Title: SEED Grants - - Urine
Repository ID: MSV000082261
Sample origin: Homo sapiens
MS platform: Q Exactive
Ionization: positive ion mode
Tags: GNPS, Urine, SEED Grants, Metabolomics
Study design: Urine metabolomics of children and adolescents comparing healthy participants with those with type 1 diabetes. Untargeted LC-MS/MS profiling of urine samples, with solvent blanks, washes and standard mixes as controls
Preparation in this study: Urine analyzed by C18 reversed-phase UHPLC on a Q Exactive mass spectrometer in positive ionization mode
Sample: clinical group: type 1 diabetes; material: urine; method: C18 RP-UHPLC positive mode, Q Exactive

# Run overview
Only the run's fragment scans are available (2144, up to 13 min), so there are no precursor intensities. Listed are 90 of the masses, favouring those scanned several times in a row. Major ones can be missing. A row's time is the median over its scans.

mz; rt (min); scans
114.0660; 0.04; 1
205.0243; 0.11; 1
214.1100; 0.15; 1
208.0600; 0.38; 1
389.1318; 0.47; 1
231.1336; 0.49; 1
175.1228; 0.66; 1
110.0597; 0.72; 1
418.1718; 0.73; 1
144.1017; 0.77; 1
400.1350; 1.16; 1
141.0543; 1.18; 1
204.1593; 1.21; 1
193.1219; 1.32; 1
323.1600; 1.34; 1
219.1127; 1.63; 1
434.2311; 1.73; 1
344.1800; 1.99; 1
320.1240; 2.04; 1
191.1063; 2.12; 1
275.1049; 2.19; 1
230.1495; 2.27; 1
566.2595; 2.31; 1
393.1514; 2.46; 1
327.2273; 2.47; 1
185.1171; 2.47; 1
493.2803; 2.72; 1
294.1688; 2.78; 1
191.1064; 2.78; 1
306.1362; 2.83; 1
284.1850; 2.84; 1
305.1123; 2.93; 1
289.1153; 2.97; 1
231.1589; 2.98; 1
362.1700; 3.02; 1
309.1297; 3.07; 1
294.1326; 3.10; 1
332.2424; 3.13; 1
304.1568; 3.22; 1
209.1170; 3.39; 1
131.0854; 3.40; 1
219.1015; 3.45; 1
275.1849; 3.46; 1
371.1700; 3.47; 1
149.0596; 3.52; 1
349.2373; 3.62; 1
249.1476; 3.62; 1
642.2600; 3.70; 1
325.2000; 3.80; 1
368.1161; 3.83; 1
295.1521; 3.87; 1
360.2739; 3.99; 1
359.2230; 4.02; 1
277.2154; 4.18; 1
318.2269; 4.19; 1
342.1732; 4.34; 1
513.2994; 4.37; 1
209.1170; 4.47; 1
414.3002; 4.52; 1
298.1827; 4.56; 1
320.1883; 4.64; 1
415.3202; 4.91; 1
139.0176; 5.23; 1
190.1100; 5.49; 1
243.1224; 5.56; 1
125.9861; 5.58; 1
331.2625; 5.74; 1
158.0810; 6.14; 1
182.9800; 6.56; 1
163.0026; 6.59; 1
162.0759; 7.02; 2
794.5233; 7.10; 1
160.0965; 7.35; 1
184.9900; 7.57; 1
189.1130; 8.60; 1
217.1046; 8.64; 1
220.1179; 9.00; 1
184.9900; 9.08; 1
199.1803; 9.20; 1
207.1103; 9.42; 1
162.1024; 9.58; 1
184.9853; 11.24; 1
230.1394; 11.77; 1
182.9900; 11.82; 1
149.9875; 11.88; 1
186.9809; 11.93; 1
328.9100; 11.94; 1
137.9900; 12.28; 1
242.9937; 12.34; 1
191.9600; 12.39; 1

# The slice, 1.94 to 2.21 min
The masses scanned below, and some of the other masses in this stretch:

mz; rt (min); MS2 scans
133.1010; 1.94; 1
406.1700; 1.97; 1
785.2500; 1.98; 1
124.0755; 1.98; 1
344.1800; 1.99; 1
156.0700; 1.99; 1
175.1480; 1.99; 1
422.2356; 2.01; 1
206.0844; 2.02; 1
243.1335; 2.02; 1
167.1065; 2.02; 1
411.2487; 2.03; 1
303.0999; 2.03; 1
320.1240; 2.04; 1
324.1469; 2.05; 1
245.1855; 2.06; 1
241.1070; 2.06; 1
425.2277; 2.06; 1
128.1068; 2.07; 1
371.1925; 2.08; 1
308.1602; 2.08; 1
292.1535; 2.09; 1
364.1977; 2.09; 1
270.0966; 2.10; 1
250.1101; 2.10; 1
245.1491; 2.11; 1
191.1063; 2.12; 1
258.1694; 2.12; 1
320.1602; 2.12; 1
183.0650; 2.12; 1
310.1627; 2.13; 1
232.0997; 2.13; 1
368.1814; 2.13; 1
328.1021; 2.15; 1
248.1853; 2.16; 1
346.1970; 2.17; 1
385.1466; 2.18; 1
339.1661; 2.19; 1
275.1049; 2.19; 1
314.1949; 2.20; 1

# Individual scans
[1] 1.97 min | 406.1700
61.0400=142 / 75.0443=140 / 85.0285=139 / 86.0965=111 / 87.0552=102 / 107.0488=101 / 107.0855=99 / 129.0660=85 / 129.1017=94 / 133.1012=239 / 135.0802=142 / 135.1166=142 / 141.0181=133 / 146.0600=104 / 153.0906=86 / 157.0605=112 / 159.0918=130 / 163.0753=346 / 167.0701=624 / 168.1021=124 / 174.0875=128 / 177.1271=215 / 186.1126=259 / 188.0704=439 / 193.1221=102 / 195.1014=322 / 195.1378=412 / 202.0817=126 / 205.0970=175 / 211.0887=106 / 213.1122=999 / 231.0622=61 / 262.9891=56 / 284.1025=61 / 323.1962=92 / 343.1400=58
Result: Ion formula C17H28NO10+; adduct and structure open. Estimated probability 0.99.
Annotated peaks: 343.1400 = C16H23O8+ (CH5NO2 lost); 213.1122 = C11H17O4+; 195.1378 = C12H19O2+; 195.1014 = C11H15O3+; 193.1221 = C12H17O2+; 188.0704 = C11H10NO2+; 186.1126 = C9H16NO3+; 177.1271 = C12H17O+; 168.1021 = C9H14NO2+; 167.0701 = C9H11O3+; 163.0753 = C10H11O2+; 153.0906 = C9H13O2+; 141.0181 = C6H5O4+; 135.1166 = C10H15+; 135.0802 = C9H11O+; 133.1012 = C10H13+; 107.0855 = C8H11+; 107.0488 = C7H7O+; 85.0285 = C4H5O2+; 75.0443 = C3H7O2+

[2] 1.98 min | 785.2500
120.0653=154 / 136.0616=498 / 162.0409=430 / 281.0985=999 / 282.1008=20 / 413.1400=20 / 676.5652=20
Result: By mass alone: 162.0409 C6H4N5O+, 136.0616 C5H6N5+, 120.0653 C4H10NO3+.

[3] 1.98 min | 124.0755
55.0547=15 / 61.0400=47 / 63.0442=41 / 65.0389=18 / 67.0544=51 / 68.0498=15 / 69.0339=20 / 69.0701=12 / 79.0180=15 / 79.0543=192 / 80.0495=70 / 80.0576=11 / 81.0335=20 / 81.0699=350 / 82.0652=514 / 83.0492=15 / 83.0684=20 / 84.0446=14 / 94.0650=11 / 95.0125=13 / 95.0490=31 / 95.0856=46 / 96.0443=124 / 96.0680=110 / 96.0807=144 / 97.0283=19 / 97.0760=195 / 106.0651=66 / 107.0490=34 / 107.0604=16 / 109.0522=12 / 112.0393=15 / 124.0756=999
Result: Ion formula C7H10NO+; adduct and structure open. Estimated probability 0.98.
Annotated peaks: 124.0756 = precursor; 107.0490 = C7H7O+ (NH3 lost); 106.0651 = C7H8N+ (H2O lost); 96.0807 = C6H10N+ (CO lost); 96.0443 = C5H6NO+ (C2H4 lost); 95.0490 = C6H7O+ (CH3N lost); 82.0652 = C5H8N+ (C2H2O lost); 81.0699 = C6H9+ (HNCO lost); 80.0495 = C5H6N+ (C2H4O lost); 79.0543 = C6H7+ (CH3NO lost); 67.0544 = C5H7+ (C2H3NO lost)

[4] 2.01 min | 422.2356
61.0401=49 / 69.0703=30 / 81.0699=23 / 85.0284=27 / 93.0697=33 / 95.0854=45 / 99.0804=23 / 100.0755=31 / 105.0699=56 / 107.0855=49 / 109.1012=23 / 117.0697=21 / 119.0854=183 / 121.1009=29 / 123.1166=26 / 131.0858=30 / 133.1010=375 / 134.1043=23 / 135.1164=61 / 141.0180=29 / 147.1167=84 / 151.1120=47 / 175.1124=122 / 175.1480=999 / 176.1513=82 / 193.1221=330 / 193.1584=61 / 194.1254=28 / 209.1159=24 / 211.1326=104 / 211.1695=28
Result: Likely formula C19H32O9 ([M+NH4]+, ion C19H36NO9+). Estimated probability 0.80.
Annotated peaks: 211.1326 = C12H19O3+; 193.1584 = C13H21O+; 193.1221 = C12H17O2+; 175.1480 = C13H19+; 175.1124 = C12H15O+; 151.1120 = C10H15O+; 147.1167 = C11H15+; 135.1164 = C10H15+; 133.1010 = C10H13+; 119.0854 = C9H11+; 107.0855 = C8H11+; 105.0699 = C8H9+; 95.0854 = C7H11+

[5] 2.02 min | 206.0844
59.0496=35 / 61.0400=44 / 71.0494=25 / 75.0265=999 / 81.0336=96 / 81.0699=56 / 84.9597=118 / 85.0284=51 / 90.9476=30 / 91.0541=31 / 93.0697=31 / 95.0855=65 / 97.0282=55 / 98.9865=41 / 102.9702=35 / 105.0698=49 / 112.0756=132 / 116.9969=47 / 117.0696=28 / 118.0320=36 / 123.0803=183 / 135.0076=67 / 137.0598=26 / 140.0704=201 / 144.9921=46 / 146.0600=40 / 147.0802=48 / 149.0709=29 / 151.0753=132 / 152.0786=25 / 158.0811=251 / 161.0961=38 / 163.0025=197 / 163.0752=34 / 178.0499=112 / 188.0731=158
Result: Likely formula C8H15NO3S ([M+H]+, ion C8H16NO3S+). Estimated probability 0.99.
Annotated peaks: 188.0731 = C8H14NO2S+ (H2O lost); 158.0811 = C7H12NO3+ (CH4S lost); 140.0704 = C7H10NO2+; 123.0803 = C8H11O+; 112.0756 = C6H10NO+ (C2H6O2S lost); 105.0698 = C8H9+; 97.0282 = C5H5O2+; 95.0855 = C7H11+; 85.0284 = C4H5O2+; 81.0699 = C6H9+; 81.0336 = C5H5O+; 75.0265 = C3H7S+

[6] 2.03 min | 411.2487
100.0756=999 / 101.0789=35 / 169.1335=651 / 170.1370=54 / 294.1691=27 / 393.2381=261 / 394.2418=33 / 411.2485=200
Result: Tentative composition C21H35N2O6+. Estimated probability 0.53.
Annotated peaks: 411.2485 = precursor; 393.2381 = C21H33N2O5+ (H2O lost); 169.1335 = C9H17N2O+; 100.0756 = C5H10NO+

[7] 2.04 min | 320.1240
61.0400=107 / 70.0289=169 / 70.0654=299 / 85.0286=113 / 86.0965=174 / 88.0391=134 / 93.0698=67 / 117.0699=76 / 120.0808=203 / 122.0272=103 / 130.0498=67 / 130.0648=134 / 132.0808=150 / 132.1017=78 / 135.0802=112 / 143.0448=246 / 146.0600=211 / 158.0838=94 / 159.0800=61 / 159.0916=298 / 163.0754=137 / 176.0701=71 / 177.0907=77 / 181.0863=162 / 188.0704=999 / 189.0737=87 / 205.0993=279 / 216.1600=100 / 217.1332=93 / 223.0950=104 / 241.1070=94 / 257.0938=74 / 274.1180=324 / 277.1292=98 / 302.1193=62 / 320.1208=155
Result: Likely formula C15H17N3O5 ([M+H]+, ion C15H18N3O5+). Estimated probability 0.97. Class: Carboxylic acids and derivatives.
Chance of each structure for C15H17N3O5 [M+H]+: aspartyltryptophan, NC(CC(=O)O)C(=O)NC(Cc1c[nH]c2ccccc12)C(=O)O 44%; none of these 56%
Annotated peaks: 320.1208 = precursor; 274.1180 = C14H16N3O3+ (CH2O2 lost); 223.0950 = C10H13N3O3+•; 217.1332 = C13H17N2O+; 188.0704 = C11H10NO2+; 181.0863 = C10H13O3+; 177.0907 = C11H13O2+; 176.0701 = C10H10NO2+; 163.0754 = C10H11O2+; 159.0916 = C10H11N2+; 159.0800 = C11H11O+; 146.0600 = C9H8NO+; 143.0448 = C5H7N2O3+; 135.0802 = C9H11O+; 132.0808 = C9H10N+; 130.0648 = C9H8N+; 130.0498 = C5H8NO3+; 120.0808 = C8H10N+; 117.0699 = C9H9+; 93.0698 = C7H9+; 88.0391 = C3H6NO2+; 86.0965 = C5H12N+; 85.0286 = C4H5O2+; 70.0654 = C4H8N+; 70.0289 = C3H4NO+

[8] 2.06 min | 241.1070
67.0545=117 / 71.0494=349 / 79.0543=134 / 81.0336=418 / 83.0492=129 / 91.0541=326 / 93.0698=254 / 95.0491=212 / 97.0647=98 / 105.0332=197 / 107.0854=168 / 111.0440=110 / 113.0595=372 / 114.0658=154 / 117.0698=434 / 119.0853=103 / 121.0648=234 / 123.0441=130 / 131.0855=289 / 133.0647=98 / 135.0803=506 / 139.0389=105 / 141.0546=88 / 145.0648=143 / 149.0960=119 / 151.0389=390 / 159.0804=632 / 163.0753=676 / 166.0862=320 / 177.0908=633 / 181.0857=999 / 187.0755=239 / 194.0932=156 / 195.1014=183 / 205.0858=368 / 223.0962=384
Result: Likely formula C12H16O5 ([M+H]+, ion C12H17O5+). Estimated probability 0.80.
Chance of each structure for C12H16O5 [M+H]+: 2-carboxyethyl-5-furanpentanoic acid, O=C(O)CCCCc1ccc(CCC(=O)O)o1 11%; O=C(O)CC1CCC2OC3CC2(CCC3=O)O1 5%; none of these 84%
Annotated peaks: 223.0962 = C12H15O4+ (H2O lost); 205.0858 = C12H13O3+ (2 H2O lost); 195.1014 = C11H15O3+ (CH2O2 lost); 194.0932 = C11H14O3+•; 187.0755 = C12H11O2+ (3 H2O lost); 181.0857 = C10H13O3+ (C2H4O2 lost); 177.0908 = C11H13O2+ (CH2O2 + H2O lost); 163.0753 = C10H11O2+ (C2H6O3 lost); 159.0804 = C11H11O+; 151.0389 = C8H7O3+ (C4H10O2 lost); 149.0960 = C10H13O+ (C2H4O4 lost); 145.0648 = C10H9O+; 141.0546 = C7H9O3+; 139.0389 = C7H7O3+; 135.0803 = C9H11O+; 133.0647 = C9H9O+; 131.0855 = C10H11+; 123.0441 = C7H7O2+; 121.0648 = C8H9O+; 119.0853 = C9H11+; 117.0698 = C9H9+; 113.0595 = C6H9O2+; 111.0440 = C6H7O2+; 107.0854 = C8H11+; 105.0332 = C7H5O+; 97.0647 = C6H9O+; 95.0491 = C6H7O+; 93.0698 = C7H9+; 91.0541 = C7H7+; 83.0492 = C5H7O+; 81.0336 = C5H5O+; 79.0543 = C6H7+; 71.0494 = C4H7O+; 67.0545 = C5H7+

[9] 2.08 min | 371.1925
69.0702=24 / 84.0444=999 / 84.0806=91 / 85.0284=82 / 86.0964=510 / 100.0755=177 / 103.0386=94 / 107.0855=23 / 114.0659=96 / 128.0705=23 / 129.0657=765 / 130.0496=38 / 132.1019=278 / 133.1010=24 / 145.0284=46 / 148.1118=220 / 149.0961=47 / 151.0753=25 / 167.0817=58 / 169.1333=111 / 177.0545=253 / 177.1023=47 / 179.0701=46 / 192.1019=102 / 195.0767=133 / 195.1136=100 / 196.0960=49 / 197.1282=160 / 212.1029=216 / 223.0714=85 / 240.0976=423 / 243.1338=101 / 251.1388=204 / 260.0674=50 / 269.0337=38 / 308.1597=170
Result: Likely formula C16H26N4O6 ([M+H]+, ion C16H27N4O6+). Estimated probability 0.78.
Chance of each structure for C16H26N4O6 [M+H]+: CC(C)CC(NC(=O)C(CCC(N)=O)NC(=O)C1CCC(=O)N1)C(=O)O (in silico) 9%; CCC(C)C(NC(=O)C(CCC(N)=O)NC(=O)C1CCC(=O)N1)C(=O)O (in silico) 3%; none of these 88%
Annotated peaks: 308.1597 = C15H22N3O4+ (CH5NO2 lost); 251.1388 = C13H19N2O3+; 243.1338 = C11H19N2O4+; 240.0976 = C10H14N3O4+; 223.0714 = C10H11N2O4+; 212.1029 = C9H14N3O3+; 197.1282 = C10H17N2O2+; 196.0960 = C10H14NO3+; 195.1136 = C10H15N2O2+; 195.0767 = C9H11N2O3+; 192.1019 = C11H14NO2+; 179.0701 = C10H11O3+; 177.1023 = C10H13N2O+; 177.0545 = C10H9O3+; 169.1333 = C9H17N2O+; 167.0817 = C8H11N2O2+; 149.0961 = C10H13O+; 148.1118 = C10H14N+; 145.0284 = C9H5O2+; 132.1019 = C6H14NO2+; 129.0657 = C5H9N2O2+; 114.0659 = C4H8N3O+; 103.0386 = C4H7O3+; 100.0755 = C5H10NO+; 86.0964 = C5H12N+; 85.0284 = C4H5O2+; 84.0806 = C5H10N+; 84.0444 = C4H6NO+

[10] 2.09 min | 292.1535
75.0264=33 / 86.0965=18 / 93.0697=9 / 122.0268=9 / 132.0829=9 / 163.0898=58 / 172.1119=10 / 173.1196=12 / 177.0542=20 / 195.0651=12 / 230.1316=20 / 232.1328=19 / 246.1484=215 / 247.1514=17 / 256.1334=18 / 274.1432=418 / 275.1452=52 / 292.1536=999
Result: Likely formula C16H21NO4 ([M+H]+, ion C16H22NO4+). Estimated probability 0.82.
Chance of each structure for C16H21NO4 [M+H]+: O=C1CC2CC3C(=O)C4(O)N5CCCC13C4(C2)C(O)CC5 21%; O=C1C=C2C(O)(CCCN3CCC4=CCC(O)CC423)CO1 4%; none of these 75%
Annotated peaks: 292.1536 = precursor; 274.1432 = C16H20NO3+ (H2O lost); 256.1334 = C16H18NO2+ (2 H2O lost); 246.1484 = C15H20NO2+ (CH2O2 lost); 232.1328 = C14H18NO2+ (C2H4O2 lost); 177.0542 = C10H9O3+; 86.0965 = C5H12N+

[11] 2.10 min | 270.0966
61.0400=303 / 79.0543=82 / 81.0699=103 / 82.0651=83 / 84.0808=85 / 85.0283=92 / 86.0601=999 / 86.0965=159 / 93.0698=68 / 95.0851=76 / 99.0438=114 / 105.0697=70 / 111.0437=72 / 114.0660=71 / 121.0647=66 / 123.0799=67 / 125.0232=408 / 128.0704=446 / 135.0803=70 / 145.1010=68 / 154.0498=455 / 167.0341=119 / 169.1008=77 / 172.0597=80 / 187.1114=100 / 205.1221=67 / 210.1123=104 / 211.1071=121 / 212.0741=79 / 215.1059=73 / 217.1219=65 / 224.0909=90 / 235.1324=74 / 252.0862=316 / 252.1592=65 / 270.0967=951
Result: Tentative composition C12H16NO6+. Estimated probability 0.84.
Annotated peaks: 270.0967 = precursor; 252.0862 = C12H14NO5+ (H2O lost); 224.0909 = C11H14NO4+ (CH2O2 lost); 172.0597 = C7H10NO4+ (C5H6O2 lost); 167.0341 = C8H7O4+; 154.0498 = C7H8NO3+; 145.1010 = C11H13+; 135.0803 = C9H11O+; 128.0704 = C6H10NO2+; 125.0232 = C6H5O3+; 123.0799 = C8H11O+; 121.0647 = C8H9O+; 111.0437 = C6H7O2+; 105.0697 = C8H9+; 99.0438 = C5H7O2+; 95.0851 = C7H11+; 93.0698 = C7H9+; 86.0965 = C5H12N+; 86.0601 = C4H8NO+; 85.0283 = C4H5O2+; 84.0808 = C5H10N+; 82.0651 = C5H8N+; 81.0699 = C6H9+; 79.0543 = C6H7+

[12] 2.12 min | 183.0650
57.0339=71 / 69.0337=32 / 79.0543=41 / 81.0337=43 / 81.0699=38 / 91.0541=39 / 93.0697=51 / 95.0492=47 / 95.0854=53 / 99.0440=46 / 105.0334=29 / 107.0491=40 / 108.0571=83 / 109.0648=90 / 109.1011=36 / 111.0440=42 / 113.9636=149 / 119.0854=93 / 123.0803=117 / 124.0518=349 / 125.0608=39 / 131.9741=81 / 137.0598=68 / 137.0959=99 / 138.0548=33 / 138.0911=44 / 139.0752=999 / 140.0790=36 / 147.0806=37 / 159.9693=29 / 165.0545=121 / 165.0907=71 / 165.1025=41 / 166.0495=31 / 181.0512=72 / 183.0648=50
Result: Likely formula C9H10O4 ([M+H]+, ion C9H11O4+). Estimated probability 0.98.
Chance of each structure for C9H10O4 [M+H]+: Veratric acid, COc1ccc(C(=O)O)cc1OC 49%; none of these 51%
Annotated peaks: 183.0648 = precursor; 165.0545 = C9H9O3+ (H2O lost); 139.0752 = C8H11O2+ (CO2 lost); 137.0598 = C8H9O2+ (CH2O2 lost); 124.0518 = C7H8O2+•; 111.0440 = C6H7O2+ (C3H4O2 lost); 109.0648 = C7H9O+ (C2H2O3 lost); 107.0491 = C7H7O+ (C2H4O3 lost); 99.0440 = C5H7O2+ (C4H4O2 lost); 95.0854 = C7H11+ (C2O4 lost); 95.0492 = C6H7O+ (C3H4O3 lost); 93.0697 = C7H9+ (C2H2O4 lost); 81.0337 = C5H5O+; 79.0543 = C6H7+; 57.0339 = C3H5O+

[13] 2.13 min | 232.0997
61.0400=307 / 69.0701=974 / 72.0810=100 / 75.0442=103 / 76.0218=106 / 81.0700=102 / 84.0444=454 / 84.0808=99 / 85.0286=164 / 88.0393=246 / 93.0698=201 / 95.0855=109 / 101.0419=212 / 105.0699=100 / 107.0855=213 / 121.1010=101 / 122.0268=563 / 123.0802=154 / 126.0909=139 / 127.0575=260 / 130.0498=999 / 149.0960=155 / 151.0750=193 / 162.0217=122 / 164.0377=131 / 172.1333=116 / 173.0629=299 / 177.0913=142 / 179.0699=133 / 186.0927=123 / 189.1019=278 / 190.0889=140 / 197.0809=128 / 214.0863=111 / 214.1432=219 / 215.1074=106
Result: Likely formula C10H17NO3S ([M+H]+, ion C10H18NO3S+). Estimated probability 0.75. Class: Carboxylic acids and derivatives.
Annotated peaks: 190.0889 = C8H16NO2S+ (C2H2O lost); 173.0629 = C8H13O2S+ (C2H5NO lost); 172.1333 = C9H18NO2+ (COS lost); 164.0377 = C5H10NO3S+ (C5H8 lost); 162.0217 = C5H8NO3S+ (C5H10 lost); 151.0750 = C9H11O2+; 149.0960 = C10H13O+; 130.0498 = C5H8NO3+; 127.0575 = C7H11S+; 126.0909 = C7H12NO+; 123.0802 = C8H11O+; 122.0268 = C3H8NO2S+; 121.1010 = C9H13+; 107.0855 = C8H11+; 105.0699 = C8H9+; 101.0419 = C5H9S+; 95.0855 = C7H11+; 93.0698 = C7H9+; 88.0393 = C3H6NO2+; 85.0286 = C4H5O2+; 84.0808 = C5H10N+; 84.0444 = C4H6NO+; 81.0700 = C6H9+; 76.0218 = C2H6NS+; 75.0442 = C3H7O2+; 72.0810 = C4H10N+; 69.0701 = C5H9+

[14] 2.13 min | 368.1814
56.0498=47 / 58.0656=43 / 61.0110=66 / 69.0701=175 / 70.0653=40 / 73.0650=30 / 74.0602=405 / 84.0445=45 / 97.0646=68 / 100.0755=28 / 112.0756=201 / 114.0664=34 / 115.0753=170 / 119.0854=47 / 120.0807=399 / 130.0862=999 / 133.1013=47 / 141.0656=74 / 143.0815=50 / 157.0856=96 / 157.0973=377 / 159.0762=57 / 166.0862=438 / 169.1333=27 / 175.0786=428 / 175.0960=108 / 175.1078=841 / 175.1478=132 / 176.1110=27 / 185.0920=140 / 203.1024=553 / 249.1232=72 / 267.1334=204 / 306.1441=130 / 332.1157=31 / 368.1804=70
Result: Likely formula C17H25N3O6 ([M+H]+, ion C17H26N3O6+). Estimated probability 0.96. Class: Polypeptides.
Chance of each structure for C17H25N3O6 [M+H]+: Thr-Thr-Phe, CC(O)C(N)C(=O)NC(C(=O)NC(Cc1ccccc1)C(=O)O)C(C)O 52%; none of these 48%
Annotated peaks: 368.1804 = precursor; 306.1441 = C15H20N3O4+ (C2H6O2 lost); 267.1334 = C13H19N2O4+; 249.1232 = C13H17N2O3+; 203.1024 = C8H15N2O4+; 185.0920 = C8H13N2O3+; 175.1478 = C13H19+; 175.1078 = C7H15N2O3+; 175.0960 = C8H15O4+; 166.0862 = C9H12NO2+; 159.0762 = C6H11N2O3+; 157.0973 = C7H13N2O2+; 157.0856 = C8H13O3+; 143.0815 = C6H11N2O2+; 141.0656 = C6H9N2O2+; 133.1013 = C10H13+; 130.0862 = C6H12NO2+; 120.0807 = C8H10N+; 119.0854 = C9H11+; 115.0753 = C6H11O2+; 112.0756 = C6H10NO+; 97.0646 = C6H9O+; 84.0445 = C4H6NO+; 74.0602 = C3H8NO+; 70.0653 = C4H8N+; 69.0701 = C5H9+; 58.0656 = C3H8N+; 56.0498 = C3H6N+

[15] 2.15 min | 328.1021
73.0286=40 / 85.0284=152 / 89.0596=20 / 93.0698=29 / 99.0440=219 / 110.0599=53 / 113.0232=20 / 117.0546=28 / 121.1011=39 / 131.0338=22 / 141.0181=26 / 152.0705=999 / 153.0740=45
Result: [M+H]+ of C14H17NO8. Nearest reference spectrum Acetaminophen glucuronide, CC(O)=Nc1ccc(OC2OC(C(=O)O)C(O)C(O)C2O)cc1; the fit is partial, so an isomer is as likely.
Annotated peaks: 152.0705 = C8H10NO2+; 141.0181 = C6H5O4+; 131.0338 = C5H7O4+; 113.0232 = C5H5O3+; 110.0599 = C6H8NO+; 85.0284 = C4H5O2+; 73.0286 = C3H5O2+

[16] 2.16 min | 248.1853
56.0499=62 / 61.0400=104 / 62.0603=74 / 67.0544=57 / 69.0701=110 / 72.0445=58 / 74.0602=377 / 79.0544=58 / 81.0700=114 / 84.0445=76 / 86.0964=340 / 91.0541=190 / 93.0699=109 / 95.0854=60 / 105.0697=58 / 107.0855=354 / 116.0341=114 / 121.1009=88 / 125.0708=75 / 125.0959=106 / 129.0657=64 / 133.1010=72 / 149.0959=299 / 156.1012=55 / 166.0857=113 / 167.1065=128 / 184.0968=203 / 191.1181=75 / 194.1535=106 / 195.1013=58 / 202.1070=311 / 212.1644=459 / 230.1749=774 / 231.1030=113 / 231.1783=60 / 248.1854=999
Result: Tentative composition C12H26NO4+. Estimated probability 0.83.
Chance of each structure for C12H25NO4 [M+H]+: 2-hexyl-6-(hydroxymethyl)piperidine-3,4,5-triol, CCCCCCC1NC(CO)C(O)C(O)C1O 7%; 1-hexyl-2-(hydroxymethyl)piperidine-3,4,5-triol, CCCCCCN1CC(O)C(O)C(O)C1CO 3%; CCCCCCC(O)C1NC(CO)C(O)C1O 3%; none of these 87%
Annotated peaks: 248.1854 = precursor; 230.1749 = C12H24NO3+ (H2O lost); 212.1644 = C12H22NO2+ (2 H2O lost); 194.1535 = C12H20NO+ (3 H2O lost); 167.1065 = C10H15O2+; 149.0959 = C10H13O+; 133.1010 = C10H13+; 125.0959 = C8H13O+; 121.1009 = C9H13+; 116.0341 = C4H6NO3+; 107.0855 = C8H11+; 105.0697 = C8H9+; 95.0854 = C7H11+; 93.0699 = C7H9+; 91.0541 = C7H7+; 86.0964 = C5H12N+; 84.0445 = C4H6NO+; 81.0700 = C6H9+; 79.0544 = C6H7+; 74.0602 = C3H8NO+; 72.0445 = C3H6NO+; 69.0701 = C5H9+; 67.0544 = C5H7+; 62.0603 = C2H8NO+; 56.0499 = C3H6N+

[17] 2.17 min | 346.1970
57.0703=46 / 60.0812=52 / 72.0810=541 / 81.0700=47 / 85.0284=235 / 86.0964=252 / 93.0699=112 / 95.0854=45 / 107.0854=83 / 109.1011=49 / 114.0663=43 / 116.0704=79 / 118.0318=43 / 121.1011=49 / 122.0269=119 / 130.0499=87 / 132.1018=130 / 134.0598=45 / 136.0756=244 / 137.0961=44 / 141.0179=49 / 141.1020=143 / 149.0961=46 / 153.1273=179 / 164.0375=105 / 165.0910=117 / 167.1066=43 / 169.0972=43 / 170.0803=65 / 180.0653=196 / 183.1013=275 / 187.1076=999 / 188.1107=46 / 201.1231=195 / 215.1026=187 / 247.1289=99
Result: Likely formula C15H27N3O6 ([M+H]+, ion C15H28N3O6+). Estimated probability 0.93.
Annotated peaks: 247.1289 = C10H19N2O5+ (C5H9NO lost); 215.1026 = C9H15N2O4+; 201.1231 = C9H17N2O3+; 187.1076 = C8H15N2O3+; 183.1013 = C10H15O3+; 180.0653 = C9H10NO3+; 170.0803 = C8H12NO3+; 169.0972 = C8H13N2O2+; 167.1066 = C10H15O2+; 165.0910 = C10H13O2+; 153.1273 = C10H17O+; 149.0961 = C10H13O+; 141.1020 = C7H13N2O+; 141.0179 = C6H5O4+; 137.0961 = C9H13O+; 136.0756 = C8H10NO+; 134.0598 = C8H8NO+; 132.1018 = C6H14NO2+; 130.0499 = C5H8NO3+; 121.1011 = C9H13+; 116.0704 = C5H10NO2+; 114.0663 = C4H8N3O+; 109.1011 = C8H13+; 107.0854 = C8H11+; 95.0854 = C7H11+; 93.0699 = C7H9+; 86.0964 = C5H12N+; 85.0284 = C4H5O2+; 81.0700 = C6H9+; 72.0810 = C4H10N+; 60.0812 = C3H10N+; 57.0703 = C4H9+

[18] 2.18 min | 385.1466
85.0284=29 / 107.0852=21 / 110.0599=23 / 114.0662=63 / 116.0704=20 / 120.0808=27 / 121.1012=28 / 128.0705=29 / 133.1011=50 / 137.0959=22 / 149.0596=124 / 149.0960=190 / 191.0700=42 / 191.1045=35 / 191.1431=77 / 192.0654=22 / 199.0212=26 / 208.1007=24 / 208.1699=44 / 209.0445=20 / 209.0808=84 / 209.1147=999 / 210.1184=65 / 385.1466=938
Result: Likely formula C16H26O9 ([M+Na]+, ion C16H26NaO9+). Estimated probability 0.89.
Annotated peaks: 385.1466 = precursor; 209.1147 = C10H18NaO3+; 209.0808 = C11H13O4+; 191.1431 = C13H19O+; 191.0700 = C11H11O3+; 149.0960 = C10H13O+; 149.0596 = C9H9O2+; 133.1011 = C10H13+

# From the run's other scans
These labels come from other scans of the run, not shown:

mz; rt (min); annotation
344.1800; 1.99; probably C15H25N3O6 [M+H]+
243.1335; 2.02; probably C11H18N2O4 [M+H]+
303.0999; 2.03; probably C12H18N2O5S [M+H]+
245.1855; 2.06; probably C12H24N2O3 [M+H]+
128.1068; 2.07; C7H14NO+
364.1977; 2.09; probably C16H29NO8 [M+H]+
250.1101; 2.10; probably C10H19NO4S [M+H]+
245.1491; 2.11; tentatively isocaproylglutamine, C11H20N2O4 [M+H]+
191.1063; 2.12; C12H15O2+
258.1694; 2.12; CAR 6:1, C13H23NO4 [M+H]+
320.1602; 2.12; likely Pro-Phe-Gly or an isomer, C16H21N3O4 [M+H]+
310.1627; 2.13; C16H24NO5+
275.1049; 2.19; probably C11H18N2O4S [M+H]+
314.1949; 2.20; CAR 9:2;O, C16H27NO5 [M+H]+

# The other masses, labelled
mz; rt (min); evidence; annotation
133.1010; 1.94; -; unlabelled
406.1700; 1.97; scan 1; C17H28NO10+
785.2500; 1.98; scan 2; unlabelled
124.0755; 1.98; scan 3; C7H10NO+
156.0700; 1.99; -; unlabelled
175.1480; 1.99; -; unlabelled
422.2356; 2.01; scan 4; probably C19H32O9 [M+NH4]+
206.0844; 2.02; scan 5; probably C8H15NO3S [M+H]+
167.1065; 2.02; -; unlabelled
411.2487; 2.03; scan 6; tentatively C21H35N2O6+
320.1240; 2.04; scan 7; probably C15H17N3O5 [M+H]+
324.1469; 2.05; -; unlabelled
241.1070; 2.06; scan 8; probably C12H16O5 [M+H]+
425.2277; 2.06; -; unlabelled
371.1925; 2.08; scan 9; probably C16H26N4O6 [M+H]+
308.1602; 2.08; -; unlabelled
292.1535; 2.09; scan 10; probably C16H21NO4 [M+H]+
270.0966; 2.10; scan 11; tentatively C12H16NO6+
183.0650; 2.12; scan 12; probably C9H10O4 [M+H]+
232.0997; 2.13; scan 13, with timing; probably [M+H-H2O]+ of the molecule that gives 250.1101 (C10H19NO4S)
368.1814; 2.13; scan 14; probably C17H25N3O6 [M+H]+
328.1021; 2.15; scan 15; tentatively Acetaminophen glucuronide or an isomer, C14H17NO8 [M+H]+
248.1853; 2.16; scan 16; tentatively C12H26NO4+
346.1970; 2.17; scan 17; probably C15H27N3O6 [M+H]+
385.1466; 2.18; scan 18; probably C16H26O9 [M+Na]+
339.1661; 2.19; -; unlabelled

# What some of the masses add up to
- At 2.10 min, 2 masses probably come from one molecule, C10H19NO4S: 250.1101 [M+H]+ and 232.0997 [M+H-H2O]+.